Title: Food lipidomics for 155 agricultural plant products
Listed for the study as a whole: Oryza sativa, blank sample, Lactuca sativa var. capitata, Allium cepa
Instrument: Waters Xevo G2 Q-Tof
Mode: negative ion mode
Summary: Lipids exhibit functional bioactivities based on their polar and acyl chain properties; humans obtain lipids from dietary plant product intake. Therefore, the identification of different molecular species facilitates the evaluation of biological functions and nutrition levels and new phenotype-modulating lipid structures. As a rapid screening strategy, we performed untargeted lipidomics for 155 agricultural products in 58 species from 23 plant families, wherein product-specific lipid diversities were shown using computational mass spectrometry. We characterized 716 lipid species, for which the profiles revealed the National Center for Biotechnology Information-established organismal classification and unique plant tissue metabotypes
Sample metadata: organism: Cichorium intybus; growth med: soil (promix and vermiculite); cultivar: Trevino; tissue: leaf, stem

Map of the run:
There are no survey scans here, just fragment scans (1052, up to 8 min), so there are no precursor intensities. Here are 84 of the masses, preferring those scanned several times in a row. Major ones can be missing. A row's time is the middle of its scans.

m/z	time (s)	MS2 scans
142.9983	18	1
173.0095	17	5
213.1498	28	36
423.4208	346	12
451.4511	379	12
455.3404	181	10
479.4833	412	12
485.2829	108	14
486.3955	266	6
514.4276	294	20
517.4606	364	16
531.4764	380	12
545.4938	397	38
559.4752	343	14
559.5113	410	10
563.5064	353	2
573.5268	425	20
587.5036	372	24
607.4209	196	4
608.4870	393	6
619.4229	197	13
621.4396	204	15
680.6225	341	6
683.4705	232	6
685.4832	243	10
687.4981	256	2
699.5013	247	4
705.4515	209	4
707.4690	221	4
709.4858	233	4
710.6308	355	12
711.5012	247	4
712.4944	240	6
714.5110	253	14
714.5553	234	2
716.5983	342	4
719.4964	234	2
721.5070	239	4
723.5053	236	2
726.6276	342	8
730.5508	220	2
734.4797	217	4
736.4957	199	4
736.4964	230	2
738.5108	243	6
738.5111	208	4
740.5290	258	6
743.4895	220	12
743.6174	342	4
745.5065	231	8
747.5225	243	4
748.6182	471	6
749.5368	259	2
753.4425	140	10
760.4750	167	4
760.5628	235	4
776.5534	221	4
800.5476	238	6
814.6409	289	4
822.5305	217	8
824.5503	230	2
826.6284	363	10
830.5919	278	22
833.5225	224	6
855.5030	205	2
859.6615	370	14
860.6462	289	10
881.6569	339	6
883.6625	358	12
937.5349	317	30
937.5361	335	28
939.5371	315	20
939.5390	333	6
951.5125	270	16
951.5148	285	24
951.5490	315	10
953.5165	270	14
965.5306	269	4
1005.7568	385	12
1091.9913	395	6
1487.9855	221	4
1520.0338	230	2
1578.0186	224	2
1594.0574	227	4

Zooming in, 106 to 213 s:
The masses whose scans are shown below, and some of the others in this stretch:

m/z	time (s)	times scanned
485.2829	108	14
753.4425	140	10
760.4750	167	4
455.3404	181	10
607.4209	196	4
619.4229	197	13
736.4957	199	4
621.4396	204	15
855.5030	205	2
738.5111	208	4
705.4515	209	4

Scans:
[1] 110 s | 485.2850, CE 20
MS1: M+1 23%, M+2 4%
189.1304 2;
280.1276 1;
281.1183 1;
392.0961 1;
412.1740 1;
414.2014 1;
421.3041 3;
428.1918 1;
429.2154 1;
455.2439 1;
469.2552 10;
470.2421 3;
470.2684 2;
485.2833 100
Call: [M-H]- of C29H43O4P; best candidate, uncertain: CC(C)(C)c1cc2c(c(C(C)(C)C)c1)OP(=O)(O)Oc1c(cc(C(C)(C)C)cc1C(C)(C)C)C2. This scan alone may not settle the call.
Ranked candidates for C29H43O4P [M-H]-:
  CC(C)(C)c1cc2c(c(C(C)(C)C)c1)OP(=O)(O)Oc1c(cc(C(C)(C)C)cc1C(C)(C)C)C2 58%
  something else 42%
Assigned peaks:
  m/z 189.1304 C13H17O-
  m/z 469.2552 C28H38O4P-
  m/z 485.2833 C29H42O4P- precursor

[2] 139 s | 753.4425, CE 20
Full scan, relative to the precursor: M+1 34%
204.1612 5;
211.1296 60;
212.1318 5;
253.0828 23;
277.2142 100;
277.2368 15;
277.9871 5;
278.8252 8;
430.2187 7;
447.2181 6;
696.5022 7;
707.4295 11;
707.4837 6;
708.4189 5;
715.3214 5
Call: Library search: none. Formula candidates: C35H65N2O15- 0.13.

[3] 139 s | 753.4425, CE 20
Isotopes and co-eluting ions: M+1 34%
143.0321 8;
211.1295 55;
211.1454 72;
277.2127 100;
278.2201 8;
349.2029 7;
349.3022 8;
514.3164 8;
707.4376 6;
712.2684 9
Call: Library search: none. Formula candidates: C35H65N2O15- 0.22.

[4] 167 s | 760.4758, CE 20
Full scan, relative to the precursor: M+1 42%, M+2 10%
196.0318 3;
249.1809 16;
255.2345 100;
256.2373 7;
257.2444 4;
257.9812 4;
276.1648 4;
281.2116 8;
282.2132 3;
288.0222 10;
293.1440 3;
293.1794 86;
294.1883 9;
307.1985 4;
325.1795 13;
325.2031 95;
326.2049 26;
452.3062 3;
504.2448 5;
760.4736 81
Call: Likely formula C39H72NO11P ([M-H]-, ion C39H71NO11P-). Class: Glycerophospholipids.
Assigned peaks:
  m/z 255.2345 C16H31O2-
  m/z 281.2116 C17H29O3-
  m/z 294.1883 C20H24NO-
  m/z 325.2031 C18H29O5-
  m/z 760.4736 C39H71NO11P- precursor

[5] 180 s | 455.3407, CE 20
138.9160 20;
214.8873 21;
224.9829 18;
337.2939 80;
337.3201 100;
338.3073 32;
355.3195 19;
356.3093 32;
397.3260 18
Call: Ion formula probably C26H47O6-. This scan alone may not settle the call. Much of the strong signal is not assigned to this ion.

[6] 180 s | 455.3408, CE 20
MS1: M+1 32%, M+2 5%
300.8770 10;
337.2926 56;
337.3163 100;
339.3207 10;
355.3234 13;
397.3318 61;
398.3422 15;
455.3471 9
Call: Ion formula probably C26H47O6-. This scan alone may not settle the call.
Assigned peaks:
  m/z 337.2926 C25H37-
  m/z 355.3234 C22H43O3-
  m/z 397.3318 C24H45O4-

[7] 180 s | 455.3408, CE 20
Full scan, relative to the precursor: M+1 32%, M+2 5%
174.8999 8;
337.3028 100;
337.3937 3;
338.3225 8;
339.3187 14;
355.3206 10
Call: Ion formula probably C26H47O6-. This scan alone may not settle the call. Much of the strong signal is not assigned to this ion.

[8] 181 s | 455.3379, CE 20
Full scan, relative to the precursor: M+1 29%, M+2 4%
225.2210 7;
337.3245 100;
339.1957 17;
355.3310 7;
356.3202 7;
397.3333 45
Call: Ion formula probably C26H47O6-. This scan alone may not settle the call. Much of the strong signal is not assigned to this ion.

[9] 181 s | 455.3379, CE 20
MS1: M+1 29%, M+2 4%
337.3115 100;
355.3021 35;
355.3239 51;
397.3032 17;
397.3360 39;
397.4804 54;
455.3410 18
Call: Ion formula probably C26H47O6-.
Assigned peaks:
  m/z 337.3115 C22H41O2-
  m/z 355.3021 C25H39O-
  m/z 355.3239 C22H43O3-
  m/z 397.3360 C24H45O4-
  m/z 455.3410 C26H47O6- precursor

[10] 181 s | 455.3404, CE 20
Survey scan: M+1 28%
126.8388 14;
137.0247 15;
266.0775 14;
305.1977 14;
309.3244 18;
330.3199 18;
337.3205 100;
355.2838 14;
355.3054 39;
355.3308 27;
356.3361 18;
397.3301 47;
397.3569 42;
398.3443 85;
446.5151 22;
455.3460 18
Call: Ion formula probably C26H47O6-. This scan alone may not settle the call. Much of the strong signal is not assigned to this ion.

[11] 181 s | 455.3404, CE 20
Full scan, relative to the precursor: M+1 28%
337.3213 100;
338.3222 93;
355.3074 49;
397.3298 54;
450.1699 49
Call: Ion formula probably C26H47O6-. This scan alone may not settle the call.

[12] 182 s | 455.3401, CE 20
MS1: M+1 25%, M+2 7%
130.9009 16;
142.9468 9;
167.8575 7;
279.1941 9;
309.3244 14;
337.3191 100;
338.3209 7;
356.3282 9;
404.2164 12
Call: Ion formula probably C26H47O6-. Much of the strong signal is not assigned to this ion.

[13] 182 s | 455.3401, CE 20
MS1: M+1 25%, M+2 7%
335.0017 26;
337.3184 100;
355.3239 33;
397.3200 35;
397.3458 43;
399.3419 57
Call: Ion formula probably C26H47O6-. This scan alone may not settle the call. Much of the strong signal is not assigned to this ion.

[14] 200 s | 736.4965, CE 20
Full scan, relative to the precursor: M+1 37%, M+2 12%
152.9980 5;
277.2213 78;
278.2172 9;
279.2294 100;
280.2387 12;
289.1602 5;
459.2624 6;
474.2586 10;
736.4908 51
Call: Ion formula probably C41H71NO8P-. This scan alone may not settle the call. Much of the strong signal is not assigned to this ion.

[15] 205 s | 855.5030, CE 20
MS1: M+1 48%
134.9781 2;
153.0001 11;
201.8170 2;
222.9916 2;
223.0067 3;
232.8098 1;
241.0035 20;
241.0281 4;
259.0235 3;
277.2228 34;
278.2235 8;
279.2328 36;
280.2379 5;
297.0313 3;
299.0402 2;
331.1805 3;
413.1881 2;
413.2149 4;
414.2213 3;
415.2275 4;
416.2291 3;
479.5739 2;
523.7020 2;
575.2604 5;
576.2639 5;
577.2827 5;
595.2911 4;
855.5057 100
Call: Composition C45H76O13P-; not identified further. This scan alone may not settle the call.

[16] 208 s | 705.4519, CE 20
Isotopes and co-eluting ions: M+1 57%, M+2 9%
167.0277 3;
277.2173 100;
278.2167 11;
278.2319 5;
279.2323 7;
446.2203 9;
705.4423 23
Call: Tentatively CCC=CCC=CCC=CCCCCCCCC(=O)OCC(COP(=O)(O)OC)OC(=O)CCCCCCCC=CCC=CCC=CCC or a related isomer (C40H67O8P, [M-H]-). Class: Glycerophospholipids.
Assigned peaks:
  m/z 277.2173 C18H29O2-
  m/z 279.2323 C18H31O2-

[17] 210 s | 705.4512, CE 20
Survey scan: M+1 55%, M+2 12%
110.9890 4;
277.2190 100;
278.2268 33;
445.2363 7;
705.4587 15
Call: [M-H]- of C40H67O8P; probably CCC=CCC=CCC=CCCCCCCCC(=O)OCC(COP(=O)(O)OC)OC(=O)CCCCCCCC=CCC=CCC=CCC or a near isomer. Class: Glycerophospholipids.
Assigned peaks:
  m/z 277.2190 C18H29O2-
  m/z 445.2363 C22H38O7P-
  m/z 705.4587 C40H66O8P- precursor

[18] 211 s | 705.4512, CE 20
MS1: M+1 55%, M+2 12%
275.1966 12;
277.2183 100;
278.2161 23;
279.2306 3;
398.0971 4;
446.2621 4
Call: [M-H]- of C40H67O8P; probably CCC=CCC=CCC=CCCCCCCCC(=O)OCC(COP(=O)(O)OC)OC(=O)CCCCCCCC=CCC=CCC=CCC or a near isomer. Class: Glycerophospholipids.
Assigned peaks:
  m/z 277.2183 C18H29O2-

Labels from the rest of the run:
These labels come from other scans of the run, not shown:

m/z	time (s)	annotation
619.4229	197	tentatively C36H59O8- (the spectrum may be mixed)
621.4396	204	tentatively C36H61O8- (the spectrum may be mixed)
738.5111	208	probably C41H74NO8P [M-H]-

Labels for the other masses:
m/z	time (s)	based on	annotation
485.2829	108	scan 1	tentatively CC(C)(C)c1cc2c(c(C(C)(C)C)c1)OP(=O)(O)Oc1c(cc(C(C)(C)C)cc1C(C)(C)C)C2, C29H43O4P [M-H]-, usually a lab contaminant
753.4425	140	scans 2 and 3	unassigned
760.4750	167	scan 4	probably C39H72NO11P [M-H]-
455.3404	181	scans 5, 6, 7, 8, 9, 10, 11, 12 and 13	tentatively C26H47O6- (the spectrum may be mixed)
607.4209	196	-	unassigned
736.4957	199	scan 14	tentatively C41H71NO8P- (the spectrum may be mixed)
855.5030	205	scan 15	probably C45H76O13P-
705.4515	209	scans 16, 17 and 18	likely CCC=CCC=CCC=CCCCCCCCC(=O)OCC(COP(=O)(O)OC)OC(=O)CCCCCCCC=CCC=CCC=CCC or an isomer, C40H67O8P [M-H]-